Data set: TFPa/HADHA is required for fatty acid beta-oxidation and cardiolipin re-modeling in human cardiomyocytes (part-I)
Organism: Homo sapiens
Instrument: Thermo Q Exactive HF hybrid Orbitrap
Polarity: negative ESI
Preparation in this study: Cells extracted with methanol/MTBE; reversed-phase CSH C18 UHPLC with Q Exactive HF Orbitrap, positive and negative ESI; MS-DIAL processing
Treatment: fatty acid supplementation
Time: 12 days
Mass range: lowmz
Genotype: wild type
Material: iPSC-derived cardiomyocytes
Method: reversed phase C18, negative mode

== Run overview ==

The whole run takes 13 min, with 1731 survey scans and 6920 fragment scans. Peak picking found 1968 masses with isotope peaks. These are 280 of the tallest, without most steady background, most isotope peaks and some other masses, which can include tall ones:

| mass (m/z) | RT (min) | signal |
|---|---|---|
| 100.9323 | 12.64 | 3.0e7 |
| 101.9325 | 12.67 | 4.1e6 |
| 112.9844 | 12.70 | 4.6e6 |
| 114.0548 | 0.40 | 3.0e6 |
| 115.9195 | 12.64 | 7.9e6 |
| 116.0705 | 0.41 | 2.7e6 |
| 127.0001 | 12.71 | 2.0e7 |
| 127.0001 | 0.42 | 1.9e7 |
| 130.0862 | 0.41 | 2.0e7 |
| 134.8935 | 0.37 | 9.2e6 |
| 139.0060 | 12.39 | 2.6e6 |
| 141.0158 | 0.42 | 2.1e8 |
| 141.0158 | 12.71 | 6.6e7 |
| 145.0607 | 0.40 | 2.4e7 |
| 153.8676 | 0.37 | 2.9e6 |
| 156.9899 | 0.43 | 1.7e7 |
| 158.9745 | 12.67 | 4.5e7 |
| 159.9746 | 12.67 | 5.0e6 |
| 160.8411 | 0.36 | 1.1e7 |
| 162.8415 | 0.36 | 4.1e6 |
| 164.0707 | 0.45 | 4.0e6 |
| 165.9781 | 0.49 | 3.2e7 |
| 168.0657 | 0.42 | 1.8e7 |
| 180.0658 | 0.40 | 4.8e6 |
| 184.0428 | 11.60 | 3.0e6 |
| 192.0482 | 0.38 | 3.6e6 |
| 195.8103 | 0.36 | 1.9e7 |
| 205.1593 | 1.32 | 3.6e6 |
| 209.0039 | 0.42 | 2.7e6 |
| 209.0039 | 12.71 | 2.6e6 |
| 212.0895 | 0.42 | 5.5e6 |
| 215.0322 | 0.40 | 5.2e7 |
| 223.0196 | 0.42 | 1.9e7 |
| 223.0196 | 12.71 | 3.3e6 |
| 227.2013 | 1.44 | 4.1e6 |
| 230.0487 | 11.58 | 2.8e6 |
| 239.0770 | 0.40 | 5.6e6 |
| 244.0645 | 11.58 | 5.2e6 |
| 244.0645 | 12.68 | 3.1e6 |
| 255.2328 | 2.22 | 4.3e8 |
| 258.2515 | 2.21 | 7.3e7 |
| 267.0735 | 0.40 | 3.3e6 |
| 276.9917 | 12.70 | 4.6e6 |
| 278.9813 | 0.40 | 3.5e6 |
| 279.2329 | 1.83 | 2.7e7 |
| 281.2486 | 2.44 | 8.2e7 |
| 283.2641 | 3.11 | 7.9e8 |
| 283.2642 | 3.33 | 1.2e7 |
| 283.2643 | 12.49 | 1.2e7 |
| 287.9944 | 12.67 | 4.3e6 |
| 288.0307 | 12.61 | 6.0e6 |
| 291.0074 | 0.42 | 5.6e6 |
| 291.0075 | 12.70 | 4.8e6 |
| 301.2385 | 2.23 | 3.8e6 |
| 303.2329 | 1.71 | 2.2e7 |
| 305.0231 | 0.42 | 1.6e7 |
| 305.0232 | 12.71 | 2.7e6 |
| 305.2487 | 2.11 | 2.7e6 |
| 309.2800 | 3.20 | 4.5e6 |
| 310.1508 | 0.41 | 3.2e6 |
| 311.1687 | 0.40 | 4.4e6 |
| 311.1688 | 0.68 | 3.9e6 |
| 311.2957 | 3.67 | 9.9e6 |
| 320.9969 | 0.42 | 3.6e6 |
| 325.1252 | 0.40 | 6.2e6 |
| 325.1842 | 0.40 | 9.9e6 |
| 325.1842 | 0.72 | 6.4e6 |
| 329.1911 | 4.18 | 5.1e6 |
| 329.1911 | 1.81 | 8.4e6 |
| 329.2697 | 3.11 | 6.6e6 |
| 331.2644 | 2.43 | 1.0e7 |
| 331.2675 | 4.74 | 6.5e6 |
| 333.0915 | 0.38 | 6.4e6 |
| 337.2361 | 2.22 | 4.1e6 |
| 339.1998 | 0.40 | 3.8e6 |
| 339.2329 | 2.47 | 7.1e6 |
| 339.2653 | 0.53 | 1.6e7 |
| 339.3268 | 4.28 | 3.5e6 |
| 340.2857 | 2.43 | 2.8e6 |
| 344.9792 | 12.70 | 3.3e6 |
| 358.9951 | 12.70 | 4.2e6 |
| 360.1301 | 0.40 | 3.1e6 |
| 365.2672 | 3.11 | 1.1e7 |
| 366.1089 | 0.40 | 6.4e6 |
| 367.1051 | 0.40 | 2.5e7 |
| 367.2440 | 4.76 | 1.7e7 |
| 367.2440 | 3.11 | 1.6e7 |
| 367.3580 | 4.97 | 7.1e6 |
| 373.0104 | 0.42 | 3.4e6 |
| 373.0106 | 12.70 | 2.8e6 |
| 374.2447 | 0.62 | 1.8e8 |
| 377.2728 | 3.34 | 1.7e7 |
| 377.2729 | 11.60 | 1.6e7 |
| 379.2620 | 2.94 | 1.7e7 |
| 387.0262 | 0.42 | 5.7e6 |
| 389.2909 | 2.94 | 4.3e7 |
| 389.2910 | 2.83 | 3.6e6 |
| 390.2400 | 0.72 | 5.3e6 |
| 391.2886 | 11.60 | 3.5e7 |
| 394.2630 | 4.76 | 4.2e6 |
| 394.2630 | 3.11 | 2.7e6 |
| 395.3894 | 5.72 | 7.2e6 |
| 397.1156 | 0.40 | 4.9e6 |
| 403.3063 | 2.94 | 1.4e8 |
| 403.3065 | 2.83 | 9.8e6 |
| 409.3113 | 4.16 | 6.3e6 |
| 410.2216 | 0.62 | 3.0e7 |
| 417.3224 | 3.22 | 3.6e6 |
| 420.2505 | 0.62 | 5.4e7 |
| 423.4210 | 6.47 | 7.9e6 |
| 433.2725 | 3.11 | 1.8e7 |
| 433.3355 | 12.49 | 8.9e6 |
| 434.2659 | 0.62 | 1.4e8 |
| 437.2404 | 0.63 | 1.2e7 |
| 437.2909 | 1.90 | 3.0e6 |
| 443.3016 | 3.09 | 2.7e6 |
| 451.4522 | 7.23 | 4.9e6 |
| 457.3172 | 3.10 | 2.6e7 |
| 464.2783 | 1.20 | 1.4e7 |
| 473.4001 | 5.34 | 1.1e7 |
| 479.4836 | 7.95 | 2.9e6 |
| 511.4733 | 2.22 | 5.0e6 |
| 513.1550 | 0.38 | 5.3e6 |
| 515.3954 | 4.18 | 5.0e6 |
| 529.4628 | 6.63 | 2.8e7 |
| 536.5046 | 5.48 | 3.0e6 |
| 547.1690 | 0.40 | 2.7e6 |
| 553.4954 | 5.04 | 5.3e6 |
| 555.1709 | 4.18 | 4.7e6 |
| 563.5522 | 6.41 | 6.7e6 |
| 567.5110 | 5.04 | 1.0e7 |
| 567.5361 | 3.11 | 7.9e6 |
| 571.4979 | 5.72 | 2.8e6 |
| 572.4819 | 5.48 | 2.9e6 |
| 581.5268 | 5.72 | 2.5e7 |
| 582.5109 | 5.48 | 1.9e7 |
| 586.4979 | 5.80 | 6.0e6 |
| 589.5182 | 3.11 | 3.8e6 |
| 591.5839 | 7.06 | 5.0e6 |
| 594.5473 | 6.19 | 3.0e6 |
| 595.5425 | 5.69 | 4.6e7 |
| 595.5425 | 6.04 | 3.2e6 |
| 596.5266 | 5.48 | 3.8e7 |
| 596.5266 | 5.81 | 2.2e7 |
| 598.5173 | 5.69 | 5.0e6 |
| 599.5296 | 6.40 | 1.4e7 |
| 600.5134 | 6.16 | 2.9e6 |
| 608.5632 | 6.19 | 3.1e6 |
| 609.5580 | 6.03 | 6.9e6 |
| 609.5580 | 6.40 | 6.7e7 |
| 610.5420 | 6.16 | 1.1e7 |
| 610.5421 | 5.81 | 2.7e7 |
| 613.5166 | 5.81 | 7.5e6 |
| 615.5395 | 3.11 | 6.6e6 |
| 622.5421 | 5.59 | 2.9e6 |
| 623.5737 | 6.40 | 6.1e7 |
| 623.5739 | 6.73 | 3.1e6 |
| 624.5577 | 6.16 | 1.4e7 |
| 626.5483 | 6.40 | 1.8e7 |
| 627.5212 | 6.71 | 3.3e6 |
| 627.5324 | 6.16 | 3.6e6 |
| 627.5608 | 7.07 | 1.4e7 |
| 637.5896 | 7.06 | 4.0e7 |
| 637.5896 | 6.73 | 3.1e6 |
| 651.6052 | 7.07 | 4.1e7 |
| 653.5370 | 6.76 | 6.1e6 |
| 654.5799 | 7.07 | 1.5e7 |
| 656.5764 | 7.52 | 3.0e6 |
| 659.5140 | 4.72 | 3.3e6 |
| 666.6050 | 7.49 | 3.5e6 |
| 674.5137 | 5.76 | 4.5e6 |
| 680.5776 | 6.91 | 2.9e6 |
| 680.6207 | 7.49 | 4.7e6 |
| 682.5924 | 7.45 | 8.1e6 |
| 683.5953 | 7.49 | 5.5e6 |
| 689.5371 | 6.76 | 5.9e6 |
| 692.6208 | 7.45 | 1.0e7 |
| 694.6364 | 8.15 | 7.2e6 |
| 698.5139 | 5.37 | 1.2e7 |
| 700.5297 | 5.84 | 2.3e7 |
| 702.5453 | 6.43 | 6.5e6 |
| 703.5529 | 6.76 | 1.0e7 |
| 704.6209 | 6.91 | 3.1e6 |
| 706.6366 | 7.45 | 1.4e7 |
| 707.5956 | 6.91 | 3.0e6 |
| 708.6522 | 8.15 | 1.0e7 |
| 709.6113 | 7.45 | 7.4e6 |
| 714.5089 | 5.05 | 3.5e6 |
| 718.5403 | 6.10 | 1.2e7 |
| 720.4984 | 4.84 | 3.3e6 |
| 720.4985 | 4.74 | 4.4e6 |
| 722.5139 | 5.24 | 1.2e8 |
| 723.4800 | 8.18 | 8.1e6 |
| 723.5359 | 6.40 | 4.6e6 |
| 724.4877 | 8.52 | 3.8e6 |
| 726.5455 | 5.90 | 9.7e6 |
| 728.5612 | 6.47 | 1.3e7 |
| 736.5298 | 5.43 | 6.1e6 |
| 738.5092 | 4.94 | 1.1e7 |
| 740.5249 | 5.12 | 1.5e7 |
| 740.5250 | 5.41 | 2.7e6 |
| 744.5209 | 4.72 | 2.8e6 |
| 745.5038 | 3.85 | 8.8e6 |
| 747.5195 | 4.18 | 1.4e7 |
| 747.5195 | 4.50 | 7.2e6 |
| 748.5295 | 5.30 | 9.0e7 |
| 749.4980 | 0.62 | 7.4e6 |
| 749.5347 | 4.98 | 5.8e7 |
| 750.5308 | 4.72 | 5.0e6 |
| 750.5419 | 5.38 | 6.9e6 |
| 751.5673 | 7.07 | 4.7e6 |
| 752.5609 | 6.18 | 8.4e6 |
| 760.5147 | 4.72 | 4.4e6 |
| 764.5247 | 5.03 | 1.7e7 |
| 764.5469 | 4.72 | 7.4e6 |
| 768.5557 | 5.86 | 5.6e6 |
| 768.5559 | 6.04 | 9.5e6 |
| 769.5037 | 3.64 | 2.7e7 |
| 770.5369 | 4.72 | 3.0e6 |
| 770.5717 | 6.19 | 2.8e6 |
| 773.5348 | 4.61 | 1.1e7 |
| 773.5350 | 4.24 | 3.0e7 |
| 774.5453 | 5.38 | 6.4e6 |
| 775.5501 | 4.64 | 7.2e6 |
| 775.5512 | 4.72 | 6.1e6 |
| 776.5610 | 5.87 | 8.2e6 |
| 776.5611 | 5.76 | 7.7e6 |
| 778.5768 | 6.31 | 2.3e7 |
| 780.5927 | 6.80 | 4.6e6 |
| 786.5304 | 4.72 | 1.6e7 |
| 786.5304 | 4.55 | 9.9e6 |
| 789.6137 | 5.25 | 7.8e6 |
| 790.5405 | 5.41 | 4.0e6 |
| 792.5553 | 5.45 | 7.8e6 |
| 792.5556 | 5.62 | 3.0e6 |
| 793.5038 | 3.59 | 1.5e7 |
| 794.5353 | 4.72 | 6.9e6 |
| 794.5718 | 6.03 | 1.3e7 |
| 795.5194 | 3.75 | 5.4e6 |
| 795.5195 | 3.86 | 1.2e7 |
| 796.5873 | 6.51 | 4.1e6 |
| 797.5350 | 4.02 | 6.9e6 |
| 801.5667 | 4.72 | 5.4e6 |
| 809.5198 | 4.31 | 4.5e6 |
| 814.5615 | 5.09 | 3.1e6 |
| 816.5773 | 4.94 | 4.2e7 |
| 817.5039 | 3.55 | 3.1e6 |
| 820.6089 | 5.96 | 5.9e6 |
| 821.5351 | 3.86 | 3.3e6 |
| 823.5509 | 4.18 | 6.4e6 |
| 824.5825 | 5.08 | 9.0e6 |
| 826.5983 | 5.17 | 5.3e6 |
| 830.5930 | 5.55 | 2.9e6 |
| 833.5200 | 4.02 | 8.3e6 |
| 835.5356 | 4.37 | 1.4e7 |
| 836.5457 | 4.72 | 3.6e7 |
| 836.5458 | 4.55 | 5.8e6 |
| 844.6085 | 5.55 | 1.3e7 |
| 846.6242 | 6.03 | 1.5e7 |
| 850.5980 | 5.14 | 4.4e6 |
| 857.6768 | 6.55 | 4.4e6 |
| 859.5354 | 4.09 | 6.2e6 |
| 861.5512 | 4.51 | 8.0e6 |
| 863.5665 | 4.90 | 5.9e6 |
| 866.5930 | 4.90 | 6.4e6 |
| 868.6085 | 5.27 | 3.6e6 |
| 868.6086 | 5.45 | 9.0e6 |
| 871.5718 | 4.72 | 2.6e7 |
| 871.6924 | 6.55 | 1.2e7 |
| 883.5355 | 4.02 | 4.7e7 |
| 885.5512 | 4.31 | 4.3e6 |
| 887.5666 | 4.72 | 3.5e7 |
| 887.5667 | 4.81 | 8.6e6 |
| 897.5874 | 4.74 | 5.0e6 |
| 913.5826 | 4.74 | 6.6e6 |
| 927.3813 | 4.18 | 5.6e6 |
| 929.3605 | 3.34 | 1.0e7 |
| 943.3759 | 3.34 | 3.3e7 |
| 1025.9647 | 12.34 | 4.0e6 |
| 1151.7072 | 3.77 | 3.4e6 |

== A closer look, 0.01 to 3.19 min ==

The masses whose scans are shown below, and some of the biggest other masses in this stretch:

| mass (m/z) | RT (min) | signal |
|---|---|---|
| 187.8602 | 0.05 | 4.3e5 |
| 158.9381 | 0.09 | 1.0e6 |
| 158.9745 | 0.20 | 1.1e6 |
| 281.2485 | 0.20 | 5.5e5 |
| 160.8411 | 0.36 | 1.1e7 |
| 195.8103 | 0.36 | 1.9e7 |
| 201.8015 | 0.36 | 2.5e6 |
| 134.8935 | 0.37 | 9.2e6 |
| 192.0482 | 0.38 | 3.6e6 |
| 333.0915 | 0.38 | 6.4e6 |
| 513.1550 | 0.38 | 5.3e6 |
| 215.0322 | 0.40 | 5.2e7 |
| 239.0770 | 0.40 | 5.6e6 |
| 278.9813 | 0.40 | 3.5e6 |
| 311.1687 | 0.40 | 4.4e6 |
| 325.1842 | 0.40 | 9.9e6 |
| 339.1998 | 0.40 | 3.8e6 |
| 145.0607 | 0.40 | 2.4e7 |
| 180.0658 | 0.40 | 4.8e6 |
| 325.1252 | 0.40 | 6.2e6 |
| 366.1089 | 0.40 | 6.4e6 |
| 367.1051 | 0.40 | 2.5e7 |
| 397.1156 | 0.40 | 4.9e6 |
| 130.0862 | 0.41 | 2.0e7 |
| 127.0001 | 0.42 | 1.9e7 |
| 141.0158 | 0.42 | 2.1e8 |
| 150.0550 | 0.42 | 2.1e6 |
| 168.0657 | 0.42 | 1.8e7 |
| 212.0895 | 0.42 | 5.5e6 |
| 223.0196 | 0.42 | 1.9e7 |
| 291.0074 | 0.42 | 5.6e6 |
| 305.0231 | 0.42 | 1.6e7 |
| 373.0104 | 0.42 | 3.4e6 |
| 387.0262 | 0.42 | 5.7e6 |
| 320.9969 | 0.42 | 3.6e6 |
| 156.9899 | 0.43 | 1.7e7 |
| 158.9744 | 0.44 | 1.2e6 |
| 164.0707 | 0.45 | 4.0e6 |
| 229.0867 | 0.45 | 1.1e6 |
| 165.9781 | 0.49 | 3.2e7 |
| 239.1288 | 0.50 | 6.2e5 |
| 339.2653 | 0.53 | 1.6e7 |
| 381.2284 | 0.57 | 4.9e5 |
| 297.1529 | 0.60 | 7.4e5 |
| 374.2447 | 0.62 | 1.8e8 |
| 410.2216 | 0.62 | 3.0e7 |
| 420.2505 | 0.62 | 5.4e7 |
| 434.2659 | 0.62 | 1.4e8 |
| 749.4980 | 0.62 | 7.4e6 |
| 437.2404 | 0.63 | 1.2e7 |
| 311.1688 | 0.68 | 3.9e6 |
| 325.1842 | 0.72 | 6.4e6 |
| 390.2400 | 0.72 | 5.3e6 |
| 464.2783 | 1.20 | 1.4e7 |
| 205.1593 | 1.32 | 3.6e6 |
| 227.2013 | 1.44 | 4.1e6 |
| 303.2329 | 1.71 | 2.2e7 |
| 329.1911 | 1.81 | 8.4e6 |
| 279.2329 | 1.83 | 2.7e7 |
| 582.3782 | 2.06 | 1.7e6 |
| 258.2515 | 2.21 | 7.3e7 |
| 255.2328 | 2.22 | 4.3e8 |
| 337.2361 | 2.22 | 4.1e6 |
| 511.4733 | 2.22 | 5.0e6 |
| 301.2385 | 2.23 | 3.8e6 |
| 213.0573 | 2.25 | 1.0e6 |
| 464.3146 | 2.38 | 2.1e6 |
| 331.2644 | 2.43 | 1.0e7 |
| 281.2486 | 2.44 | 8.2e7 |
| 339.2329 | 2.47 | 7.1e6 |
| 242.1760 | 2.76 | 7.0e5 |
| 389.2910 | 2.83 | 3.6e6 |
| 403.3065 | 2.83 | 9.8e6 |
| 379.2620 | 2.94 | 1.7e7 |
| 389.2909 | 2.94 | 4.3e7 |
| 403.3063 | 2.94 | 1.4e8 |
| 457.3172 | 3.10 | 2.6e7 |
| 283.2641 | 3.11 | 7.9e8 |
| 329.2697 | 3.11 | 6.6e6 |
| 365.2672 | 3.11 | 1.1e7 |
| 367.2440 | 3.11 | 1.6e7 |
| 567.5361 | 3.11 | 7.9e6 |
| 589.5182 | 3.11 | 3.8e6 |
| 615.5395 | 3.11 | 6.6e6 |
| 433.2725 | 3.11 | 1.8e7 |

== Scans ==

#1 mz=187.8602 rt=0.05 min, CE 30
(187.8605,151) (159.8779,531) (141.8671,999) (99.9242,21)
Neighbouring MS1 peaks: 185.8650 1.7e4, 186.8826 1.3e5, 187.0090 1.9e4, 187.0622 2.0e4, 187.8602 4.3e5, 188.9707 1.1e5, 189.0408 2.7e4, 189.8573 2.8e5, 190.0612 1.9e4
Reads as inorganic or metal-containing ion. Estimated probability 0.80.

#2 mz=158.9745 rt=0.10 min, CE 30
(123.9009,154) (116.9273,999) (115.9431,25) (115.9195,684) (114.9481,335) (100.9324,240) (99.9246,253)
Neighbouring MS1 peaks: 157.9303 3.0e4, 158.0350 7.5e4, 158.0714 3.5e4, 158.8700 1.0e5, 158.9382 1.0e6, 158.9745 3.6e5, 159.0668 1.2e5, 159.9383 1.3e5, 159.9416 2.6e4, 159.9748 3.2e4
Reads as inorganic or metal-containing ion. Estimated probability 0.80. The spectrum may be mixed.

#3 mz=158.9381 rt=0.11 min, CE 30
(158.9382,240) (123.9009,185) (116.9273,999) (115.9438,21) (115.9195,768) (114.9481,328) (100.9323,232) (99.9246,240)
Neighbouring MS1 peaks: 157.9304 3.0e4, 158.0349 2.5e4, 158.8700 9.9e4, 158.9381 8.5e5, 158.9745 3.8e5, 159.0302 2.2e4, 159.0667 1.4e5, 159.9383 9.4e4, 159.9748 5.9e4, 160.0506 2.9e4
Reads as inorganic or metal-containing ion. Estimated probability 0.80.

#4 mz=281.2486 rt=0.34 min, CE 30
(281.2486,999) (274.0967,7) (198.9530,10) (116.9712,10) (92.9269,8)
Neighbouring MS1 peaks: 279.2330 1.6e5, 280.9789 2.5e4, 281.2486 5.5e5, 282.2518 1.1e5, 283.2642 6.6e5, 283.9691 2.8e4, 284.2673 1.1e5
Reads as inorganic or metal-containing ion. A better scan would help confirm this. Estimated probability 0.78.

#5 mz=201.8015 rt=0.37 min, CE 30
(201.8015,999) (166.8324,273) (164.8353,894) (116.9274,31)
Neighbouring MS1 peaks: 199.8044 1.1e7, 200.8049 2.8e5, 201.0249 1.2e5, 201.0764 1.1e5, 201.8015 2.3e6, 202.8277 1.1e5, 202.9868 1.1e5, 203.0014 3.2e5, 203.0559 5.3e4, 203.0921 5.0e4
Reads as inorganic or metal-containing ion. Estimated probability 0.80.

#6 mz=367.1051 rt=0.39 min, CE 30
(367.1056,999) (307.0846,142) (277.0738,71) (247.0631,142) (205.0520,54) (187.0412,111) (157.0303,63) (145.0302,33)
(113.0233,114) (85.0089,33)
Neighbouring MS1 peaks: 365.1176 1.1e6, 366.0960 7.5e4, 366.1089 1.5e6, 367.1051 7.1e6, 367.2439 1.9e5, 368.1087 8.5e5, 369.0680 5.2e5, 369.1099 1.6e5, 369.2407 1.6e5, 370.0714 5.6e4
Precursor loses C2H4O2 to 307.0846, C6H10O5 to 205.0520, C6H12O6 to 187.0412.

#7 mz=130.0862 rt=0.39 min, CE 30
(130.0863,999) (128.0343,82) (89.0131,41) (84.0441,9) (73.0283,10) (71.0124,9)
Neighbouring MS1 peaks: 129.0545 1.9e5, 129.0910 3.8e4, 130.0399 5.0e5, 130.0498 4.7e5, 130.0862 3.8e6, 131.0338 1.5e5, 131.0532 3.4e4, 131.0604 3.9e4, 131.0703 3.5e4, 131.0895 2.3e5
Precursor loses C2H6O to 84.0441, C3H9N to 71.0124.

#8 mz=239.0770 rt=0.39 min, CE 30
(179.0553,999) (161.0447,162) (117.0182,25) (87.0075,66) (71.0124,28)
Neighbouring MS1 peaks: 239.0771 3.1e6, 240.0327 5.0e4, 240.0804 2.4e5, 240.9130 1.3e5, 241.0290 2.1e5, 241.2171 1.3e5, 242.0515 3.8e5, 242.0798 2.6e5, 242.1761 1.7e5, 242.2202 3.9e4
Precursor loses C2H4O2 to 179.0553. Peaks explained: 179.0553 C6H11O6-, 161.0447 C6H9O5-. [M+CH3COO]- of C6H12O6; probably myo-Inositol, OC1C(O)C(O)C(O)C(O)C1O or a near isomer. Estimated probability 0.72.

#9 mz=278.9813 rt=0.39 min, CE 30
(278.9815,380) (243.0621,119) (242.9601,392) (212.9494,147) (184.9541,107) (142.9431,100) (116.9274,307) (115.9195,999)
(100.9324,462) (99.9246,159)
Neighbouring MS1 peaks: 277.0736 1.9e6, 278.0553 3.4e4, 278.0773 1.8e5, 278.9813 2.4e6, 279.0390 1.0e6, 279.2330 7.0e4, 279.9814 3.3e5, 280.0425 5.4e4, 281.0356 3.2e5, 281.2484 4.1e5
Reads as inorganic or metal-containing ion. Estimated probability 0.80.

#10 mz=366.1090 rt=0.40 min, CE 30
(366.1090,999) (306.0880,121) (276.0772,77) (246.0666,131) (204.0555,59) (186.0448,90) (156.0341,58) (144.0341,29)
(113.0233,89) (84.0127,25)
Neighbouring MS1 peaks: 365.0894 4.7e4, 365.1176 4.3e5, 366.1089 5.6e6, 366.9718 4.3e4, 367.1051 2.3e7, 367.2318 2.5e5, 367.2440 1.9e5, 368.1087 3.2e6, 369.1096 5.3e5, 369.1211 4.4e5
Precursor loses C2H4O2 to 306.0880, C6H10O5 to 204.0555, C6H12O6 to 186.0448.

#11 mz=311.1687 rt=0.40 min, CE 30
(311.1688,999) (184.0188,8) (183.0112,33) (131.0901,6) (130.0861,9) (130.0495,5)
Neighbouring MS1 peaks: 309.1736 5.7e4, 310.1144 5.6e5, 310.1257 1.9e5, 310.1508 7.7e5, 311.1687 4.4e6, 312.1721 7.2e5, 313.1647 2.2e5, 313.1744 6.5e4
C17H27O3S-; most likely C17H28O3S as [M-H]-. No structure assigned. Estimated probability 0.92. Likely class: Benzene and substituted derivatives. A better scan would help confirm this.
Structure candidates for C17H28O3S [M-H]-, most likely first: 4-undecan-2-ylbenzenesulfonic acid, CCCCCCCCCC(C)c1ccc(S(=O)(=O)O)cc1: 12%; 4-undecan-3-ylbenzenesulfonic acid, CCCCCCCCC(CC)c1ccc(S(=O)(=O)O)cc1: 4%; C11-LAS, CCCCCCC(CCCC)c1ccc(S(=O)(=O)O)cc1: 4%; something else: 80%

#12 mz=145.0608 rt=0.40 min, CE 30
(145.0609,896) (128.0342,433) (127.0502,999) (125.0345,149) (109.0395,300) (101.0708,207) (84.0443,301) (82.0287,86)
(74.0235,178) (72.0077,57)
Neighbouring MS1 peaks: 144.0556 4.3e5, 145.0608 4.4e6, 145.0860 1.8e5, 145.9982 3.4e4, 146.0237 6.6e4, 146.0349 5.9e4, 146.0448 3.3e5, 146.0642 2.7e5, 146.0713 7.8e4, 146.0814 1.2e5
Precursor loses NH3 to 128.0342, H2O to 127.0502, 2 H2O to 109.0395, CO2 to 101.0708.

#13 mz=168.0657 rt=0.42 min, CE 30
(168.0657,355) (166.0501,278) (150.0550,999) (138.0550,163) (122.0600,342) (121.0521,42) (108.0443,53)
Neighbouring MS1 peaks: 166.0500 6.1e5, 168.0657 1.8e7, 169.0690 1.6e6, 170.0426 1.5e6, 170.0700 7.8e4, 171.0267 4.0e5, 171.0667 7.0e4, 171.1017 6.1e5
Precursor loses H2O to 150.0550, CH2O to 138.0550, CH2O2 to 122.0600.

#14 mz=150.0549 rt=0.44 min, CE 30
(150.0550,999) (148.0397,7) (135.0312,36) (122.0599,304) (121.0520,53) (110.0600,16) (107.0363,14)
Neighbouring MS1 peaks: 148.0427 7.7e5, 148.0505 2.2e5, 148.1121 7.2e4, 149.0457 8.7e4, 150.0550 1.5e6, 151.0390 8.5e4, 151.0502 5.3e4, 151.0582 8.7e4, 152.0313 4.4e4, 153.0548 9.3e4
Precursor loses CO to 122.0599.

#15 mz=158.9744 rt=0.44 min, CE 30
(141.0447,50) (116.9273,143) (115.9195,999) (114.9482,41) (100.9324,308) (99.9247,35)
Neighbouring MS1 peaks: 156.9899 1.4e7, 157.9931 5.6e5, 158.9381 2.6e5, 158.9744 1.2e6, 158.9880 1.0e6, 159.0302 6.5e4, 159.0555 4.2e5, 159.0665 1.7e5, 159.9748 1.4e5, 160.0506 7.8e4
Reads as inorganic or metal-containing ion. Estimated probability 0.80. The spectrum may be mixed.

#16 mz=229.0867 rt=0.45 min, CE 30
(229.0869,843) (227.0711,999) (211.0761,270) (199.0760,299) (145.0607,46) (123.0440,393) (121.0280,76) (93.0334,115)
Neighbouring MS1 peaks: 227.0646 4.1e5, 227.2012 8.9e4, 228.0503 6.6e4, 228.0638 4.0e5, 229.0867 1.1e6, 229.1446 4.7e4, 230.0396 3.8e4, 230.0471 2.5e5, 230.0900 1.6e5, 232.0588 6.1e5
Precursor loses H2O to 211.0761, CH2O to 199.0760. Assigned ions: 211.0761 C14H11O2-, 199.0760 C13H11O2-. C14H13O3-; most likely C14H14O3 as [M-H]-. No structure assigned.

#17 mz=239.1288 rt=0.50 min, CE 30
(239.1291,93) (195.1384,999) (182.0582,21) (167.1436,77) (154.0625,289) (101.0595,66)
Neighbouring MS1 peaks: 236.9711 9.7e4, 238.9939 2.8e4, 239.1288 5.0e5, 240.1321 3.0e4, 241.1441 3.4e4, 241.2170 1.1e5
Precursor loses CO2 to 195.1384.

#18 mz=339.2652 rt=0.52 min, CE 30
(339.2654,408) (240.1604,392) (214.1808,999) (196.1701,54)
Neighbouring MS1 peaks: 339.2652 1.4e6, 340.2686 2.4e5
Fragment formulas: 240.1604 C13H22NO3-, 214.1808 C12H24NO2-, 196.1701 C12H22NO-. [M-H]- of C19H36N2O3; probably CUDA (internal standard), O=C(O)CCCCCCCCCCCNC(=O)NC1CCCCC1 or a near isomer. Estimated probability 0.75.

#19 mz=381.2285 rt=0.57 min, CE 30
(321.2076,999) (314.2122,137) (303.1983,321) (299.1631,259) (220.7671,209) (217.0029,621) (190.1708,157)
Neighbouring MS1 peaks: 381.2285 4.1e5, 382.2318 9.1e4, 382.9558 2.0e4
Precursor loses C2H4O2 to 321.2076. Tentative composition C21H33O6-. A better scan would help confirm this.

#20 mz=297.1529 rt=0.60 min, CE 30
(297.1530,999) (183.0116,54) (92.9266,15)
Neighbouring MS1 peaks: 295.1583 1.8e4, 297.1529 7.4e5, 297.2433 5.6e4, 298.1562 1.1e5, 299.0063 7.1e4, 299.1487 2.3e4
C16H25O3S-; most likely C16H26O3S as [M-H]-. No structure assigned. Estimated probability 0.93. Likely class: Benzene and substituted derivatives. A better scan would help confirm this.
Structure candidates for C16H26O3S [M-H]-, most likely first: 4-decan-2-ylbenzenesulfonic acid, CCCCCCCCC(C)c1ccc(S(=O)(=O)O)cc1: 16%; 4-decan-3-ylbenzenesulfonic acid, CCCCCCCC(CC)c1ccc(S(=O)(=O)O)cc1: 6%; C10-LAS, CCCCCCC(CCC)c1ccc(S(=O)(=O)O)cc1: 4%; 4-decan-5-ylbenzenesulfonic acid, CCCCCC(CCCC)c1ccc(S(=O)(=O)O)cc1: 3%; something else: 71%

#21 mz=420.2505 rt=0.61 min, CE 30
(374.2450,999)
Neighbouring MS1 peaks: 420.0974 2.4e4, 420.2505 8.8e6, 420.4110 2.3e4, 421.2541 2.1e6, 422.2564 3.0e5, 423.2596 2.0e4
Precursor loses CH2O2 to 374.2450. Tentative composition C22H34N3O5-. A better scan would help confirm this. Estimated probability 0.81.

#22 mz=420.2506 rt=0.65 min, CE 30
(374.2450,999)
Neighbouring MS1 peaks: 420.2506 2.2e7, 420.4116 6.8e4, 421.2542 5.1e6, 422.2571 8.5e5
Precursor loses CH2O2 to 374.2450. Tentative composition C22H34N3O5-. A better scan would help confirm this. Estimated probability 0.81.

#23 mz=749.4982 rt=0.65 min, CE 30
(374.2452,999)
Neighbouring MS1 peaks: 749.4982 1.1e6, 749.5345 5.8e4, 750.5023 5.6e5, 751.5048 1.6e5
Elutes with scan 21, and together they fit one molecule, C21H33N3O3, as [M+HCOO]- there and [2M-H]- here. Going by this scan only: The ion at 374.2452 would be the monomer if this is a proton-bound dimer.

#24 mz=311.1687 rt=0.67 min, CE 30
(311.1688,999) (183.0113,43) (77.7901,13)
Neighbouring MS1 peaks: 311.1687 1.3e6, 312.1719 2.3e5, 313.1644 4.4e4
C17H27O3S-; most likely C17H28O3S as [M-H]-. No structure assigned. A better scan would help confirm this. Estimated probability 0.93.
Structure candidates for C17H28O3S [M-H]-, most likely first: 4-undecan-3-ylbenzenesulfonic acid, CCCCCCCCC(CC)c1ccc(S(=O)(=O)O)cc1: 12%; 4-undecan-6-ylbenzenesulfonic acid, CCCCCC(CCCCC)c1ccc(S(=O)(=O)O)cc1: 10%; C11-LAS, CCCCCCC(CCCC)c1ccc(S(=O)(=O)O)cc1: 6%; 4-undecan-2-ylbenzenesulfonic acid, CCCCCCCCCC(C)c1ccc(S(=O)(=O)O)cc1: 6%; something else: 66%

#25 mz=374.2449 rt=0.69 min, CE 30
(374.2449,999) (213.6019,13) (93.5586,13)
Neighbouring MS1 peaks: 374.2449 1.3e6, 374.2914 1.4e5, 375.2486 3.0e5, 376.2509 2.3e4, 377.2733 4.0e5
Comes out with scan 21, and the two masses fit one molecule, C21H33N3O3, as [M+HCOO]- there and [M-H]- here. The ion is then C21H32N3O3-.

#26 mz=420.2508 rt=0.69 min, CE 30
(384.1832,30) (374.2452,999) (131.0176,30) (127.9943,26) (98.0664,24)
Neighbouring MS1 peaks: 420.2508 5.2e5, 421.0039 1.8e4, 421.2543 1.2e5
Precursor loses CH2O2 to 374.2452. Tentative composition C22H34N3O5-. Estimated probability 0.82.

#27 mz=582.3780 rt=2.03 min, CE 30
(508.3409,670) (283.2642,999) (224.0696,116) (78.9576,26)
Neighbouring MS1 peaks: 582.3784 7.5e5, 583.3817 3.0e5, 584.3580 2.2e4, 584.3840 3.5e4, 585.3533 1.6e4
Fragments: 508.3409 C25H51NO7P-, 283.2642 C18H35O2-, 224.0696 C7H15NO5P-. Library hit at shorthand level: LPC 18:0 | C26H54NO7P | [M+CH3COO]-.

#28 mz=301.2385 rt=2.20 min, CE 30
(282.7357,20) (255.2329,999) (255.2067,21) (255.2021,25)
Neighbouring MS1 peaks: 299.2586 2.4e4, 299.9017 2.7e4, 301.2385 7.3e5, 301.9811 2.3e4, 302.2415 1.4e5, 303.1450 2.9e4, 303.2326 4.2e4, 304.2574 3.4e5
Composition C17H33O4-; not identified further. Estimated probability 0.94.

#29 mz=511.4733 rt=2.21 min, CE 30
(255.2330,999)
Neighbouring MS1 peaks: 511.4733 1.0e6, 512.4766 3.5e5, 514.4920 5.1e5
Elutes with scan 28, and together they fit one molecule, C16H32O2, as [M+HCOO]- there and [2M-H]- here. The ion is then C32H63O4-.

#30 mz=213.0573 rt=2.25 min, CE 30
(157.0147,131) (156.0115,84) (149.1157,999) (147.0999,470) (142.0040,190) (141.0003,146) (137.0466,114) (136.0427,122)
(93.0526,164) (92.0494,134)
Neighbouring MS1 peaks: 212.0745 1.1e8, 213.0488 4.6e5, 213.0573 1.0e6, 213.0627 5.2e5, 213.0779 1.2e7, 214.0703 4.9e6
No annotation. The spectrum may be mixed.

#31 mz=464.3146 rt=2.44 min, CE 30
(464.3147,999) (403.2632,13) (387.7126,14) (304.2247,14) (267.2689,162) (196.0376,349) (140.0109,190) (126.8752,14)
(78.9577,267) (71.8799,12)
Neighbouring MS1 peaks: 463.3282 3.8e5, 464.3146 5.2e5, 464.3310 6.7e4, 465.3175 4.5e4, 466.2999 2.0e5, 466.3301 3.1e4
Assigned ions: 267.2689 C18H35O-, 196.0376 C5H11NO5P-, 140.0109 C2H7NO4P-. Composition C23H47NO6P-; not identified further. Estimated probability 1.00.

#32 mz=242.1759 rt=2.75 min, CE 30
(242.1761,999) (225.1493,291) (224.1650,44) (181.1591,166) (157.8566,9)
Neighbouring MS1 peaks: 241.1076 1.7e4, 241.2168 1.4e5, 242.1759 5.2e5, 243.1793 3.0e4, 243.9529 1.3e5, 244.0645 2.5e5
Fragments: 225.1493 C13H21O3-, 224.1650 C13H22NO2-, 181.1591 C12H21O-. C13H24NO3-; most likely C13H25NO3 as [M-H]-. No structure assigned. Estimated probability 1.00.
Structure candidates for C13H25NO3 [M-H]-, most likely first: 13-amino-13-oxotridecanoic acid, NC(=O)CCCCCCCCCCCC(=O)O (in silico): 17%; something else: 83%

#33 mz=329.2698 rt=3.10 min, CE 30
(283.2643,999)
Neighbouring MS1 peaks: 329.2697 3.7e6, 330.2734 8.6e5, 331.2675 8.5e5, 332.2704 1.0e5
Composition C19H37O4-; not identified further. Estimated probability 0.95.

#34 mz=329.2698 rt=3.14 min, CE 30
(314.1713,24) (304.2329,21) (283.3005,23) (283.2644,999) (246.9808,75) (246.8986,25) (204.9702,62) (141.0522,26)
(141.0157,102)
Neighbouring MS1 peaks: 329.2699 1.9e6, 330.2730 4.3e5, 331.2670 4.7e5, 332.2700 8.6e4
Composition C19H37O4-; not identified further. Estimated probability 0.95.

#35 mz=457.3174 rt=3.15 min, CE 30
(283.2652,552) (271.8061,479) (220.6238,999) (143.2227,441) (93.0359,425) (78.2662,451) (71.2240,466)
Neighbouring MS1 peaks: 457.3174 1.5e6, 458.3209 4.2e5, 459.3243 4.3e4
Tentative composition C25H45O7-. Some main peaks are unassigned, so the spectrum may be mixed.

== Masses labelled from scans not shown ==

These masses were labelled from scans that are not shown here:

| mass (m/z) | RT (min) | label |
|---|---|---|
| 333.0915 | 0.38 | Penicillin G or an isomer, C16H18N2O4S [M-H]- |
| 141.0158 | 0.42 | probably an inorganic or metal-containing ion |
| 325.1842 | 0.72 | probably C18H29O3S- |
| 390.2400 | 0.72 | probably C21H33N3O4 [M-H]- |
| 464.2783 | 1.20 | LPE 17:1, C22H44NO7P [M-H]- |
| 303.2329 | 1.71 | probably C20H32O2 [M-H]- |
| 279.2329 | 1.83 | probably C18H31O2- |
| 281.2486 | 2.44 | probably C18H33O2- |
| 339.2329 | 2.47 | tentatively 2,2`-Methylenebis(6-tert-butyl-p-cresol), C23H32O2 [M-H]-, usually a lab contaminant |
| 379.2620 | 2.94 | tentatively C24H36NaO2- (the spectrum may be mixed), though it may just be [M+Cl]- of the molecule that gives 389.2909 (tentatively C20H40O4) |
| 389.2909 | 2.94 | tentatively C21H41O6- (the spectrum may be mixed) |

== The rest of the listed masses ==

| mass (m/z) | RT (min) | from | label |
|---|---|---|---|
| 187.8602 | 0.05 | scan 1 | probably an inorganic or metal-containing ion |
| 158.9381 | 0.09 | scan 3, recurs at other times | probably an inorganic or metal-containing ion (perhaps background, or a peak's tail) |
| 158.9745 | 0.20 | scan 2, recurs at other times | probably an inorganic or metal-containing ion (perhaps background, or a peak's tail) |
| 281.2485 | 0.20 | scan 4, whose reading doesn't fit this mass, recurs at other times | no label (perhaps background, or a peak's tail) |
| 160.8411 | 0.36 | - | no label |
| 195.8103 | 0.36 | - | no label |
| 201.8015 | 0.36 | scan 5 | probably an inorganic or metal-containing ion |
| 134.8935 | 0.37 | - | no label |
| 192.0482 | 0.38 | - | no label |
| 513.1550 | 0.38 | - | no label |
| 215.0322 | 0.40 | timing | probably [M+Cl]- of the molecule that gives 239.0770 (likely myo-Inositol or an isomer) |
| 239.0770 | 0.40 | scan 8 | likely myo-Inositol or an isomer, C6H12O6 [M+CH3COO]- |
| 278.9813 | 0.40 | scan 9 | probably an inorganic or metal-containing ion |
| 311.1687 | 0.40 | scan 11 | probably C17H28O3S [M-H]- |
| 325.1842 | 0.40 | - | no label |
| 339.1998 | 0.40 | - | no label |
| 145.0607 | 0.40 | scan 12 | no label |
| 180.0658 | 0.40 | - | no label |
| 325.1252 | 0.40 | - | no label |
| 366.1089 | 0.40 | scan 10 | no label |
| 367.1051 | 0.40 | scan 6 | no label |
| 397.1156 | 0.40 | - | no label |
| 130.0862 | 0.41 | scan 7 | no label |
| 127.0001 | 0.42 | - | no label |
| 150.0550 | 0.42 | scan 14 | no label |
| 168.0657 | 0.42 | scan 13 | no label |
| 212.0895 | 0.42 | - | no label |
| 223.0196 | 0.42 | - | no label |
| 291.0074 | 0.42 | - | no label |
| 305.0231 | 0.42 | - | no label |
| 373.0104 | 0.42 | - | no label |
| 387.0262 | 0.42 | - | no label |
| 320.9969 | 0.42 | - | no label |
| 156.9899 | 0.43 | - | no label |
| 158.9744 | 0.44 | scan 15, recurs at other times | probably an inorganic or metal-containing ion (perhaps background, or a peak's tail) |
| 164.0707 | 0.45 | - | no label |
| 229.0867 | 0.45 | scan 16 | probably C14H14O3 [M-H]- |
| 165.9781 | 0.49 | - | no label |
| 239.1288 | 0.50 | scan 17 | no label |
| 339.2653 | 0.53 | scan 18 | likely CUDA (internal standard) or an isomer, C19H36N2O3 [M-H]-, often an added standard |
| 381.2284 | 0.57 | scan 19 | tentatively C21H33O6- |
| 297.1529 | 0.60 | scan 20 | probably C16H26O3S [M-H]- |
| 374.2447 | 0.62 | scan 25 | tentatively C21H32N3O3-, which with 420.2505, 434.2659, 410.2216, 437.2404 and 749.4980 fits [M-H]- of C21H33N3O3 |
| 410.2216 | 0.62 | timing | probably [M+Cl]- of the molecule that gives 374.2447 (tentatively C21H33N3O3) |
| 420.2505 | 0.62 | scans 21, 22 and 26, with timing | probably [M+HCOO]- of the molecule that gives 374.2447 (tentatively C21H33N3O3) |
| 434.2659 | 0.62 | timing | probably [M+CH3COO]- of the molecule that gives 374.2447 (tentatively C21H33N3O3) |
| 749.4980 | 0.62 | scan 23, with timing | probably [2M-H]- of the molecule that gives 374.2447 (tentatively C21H33N3O3) |
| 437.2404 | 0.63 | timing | probably [M+NO3]- of the molecule that gives 374.2447 (tentatively C21H33N3O3) |
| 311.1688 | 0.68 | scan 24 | probably C17H28O3S [M-H]- |
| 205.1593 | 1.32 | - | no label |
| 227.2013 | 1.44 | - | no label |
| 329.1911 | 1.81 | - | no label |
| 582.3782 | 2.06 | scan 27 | putatively LPC 18:0, C26H54NO7P [M+CH3COO]- |
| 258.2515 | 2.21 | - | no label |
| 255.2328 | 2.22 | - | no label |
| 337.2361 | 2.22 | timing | probably [M-H+CH3COONa]- of the molecule that gives 301.2385 (C16H32O2) |
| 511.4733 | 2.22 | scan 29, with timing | probably [2M-H]- of the molecule that gives 301.2385 (C16H32O2) |
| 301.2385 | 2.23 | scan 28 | C17H33O4-, which with 337.2361 and 511.4733 fits [M+HCOO]- of C16H32O2 |
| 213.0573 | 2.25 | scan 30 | no label |
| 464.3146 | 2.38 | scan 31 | C23H47NO6P- |
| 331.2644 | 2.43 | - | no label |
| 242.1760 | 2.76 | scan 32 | probably C13H25NO3 [M-H]- |
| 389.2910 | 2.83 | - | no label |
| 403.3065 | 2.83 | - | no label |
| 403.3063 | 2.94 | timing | probably [M+CH3COO]- of the molecule that gives 389.2909 (tentatively C20H40O4) |
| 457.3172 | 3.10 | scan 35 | tentatively C25H45O7- (the spectrum may be mixed) |
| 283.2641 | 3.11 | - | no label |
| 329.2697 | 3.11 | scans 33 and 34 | C19H37O4-, which with 365.2672, 567.5361 and 589.5182 fits [M+HCOO]- of C18H36O2 |
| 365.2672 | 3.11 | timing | probably [M-H+CH3COONa]- of the molecule that gives 329.2697 (C18H36O2) |
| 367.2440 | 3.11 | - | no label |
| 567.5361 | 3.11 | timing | probably [2M-H]- of the molecule that gives 329.2697 (C18H36O2) |
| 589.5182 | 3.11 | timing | probably [2M+Na-2H]- of the molecule that gives 329.2697 (C18H36O2) |
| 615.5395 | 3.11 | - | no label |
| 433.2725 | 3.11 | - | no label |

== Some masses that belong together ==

- At 0.40 min, 2 masses probably come from one molecule, likely myo-Inositol or an isomer (C6H12O6): 239.0770 [M+CH3COO]- and 215.0322 [M+Cl]-.
- At 0.62 min, 6 masses probably come from one molecule, C21H33N3O3: 374.2447 [M-H]-, 420.2505 [M+HCOO]-, 434.2659 [M+CH3COO]-, 410.2216 [M+Cl]-, 437.2404 [M+NO3]- and 749.4980 [2M-H]-.
- At 2.23 min, 3 masses probably come from one molecule, C16H32O2: 301.2385 [M+HCOO]-, 337.2361 [M-H+CH3COONa]- and 511.4733 [2M-H]-.
- At 2.94 min, 2 masses probably come from one molecule, C20H40O4: 389.2909 [M+HCOO]- and 403.3063 [M+CH3COO]-.
- At 3.11 min, 4 masses probably come from one molecule, C18H36O2: 329.2697 [M+HCOO]-, 365.2672 [M-H+CH3COONa]-, 567.5361 [2M-H]- and 589.5182 [2M+Na-2H]-.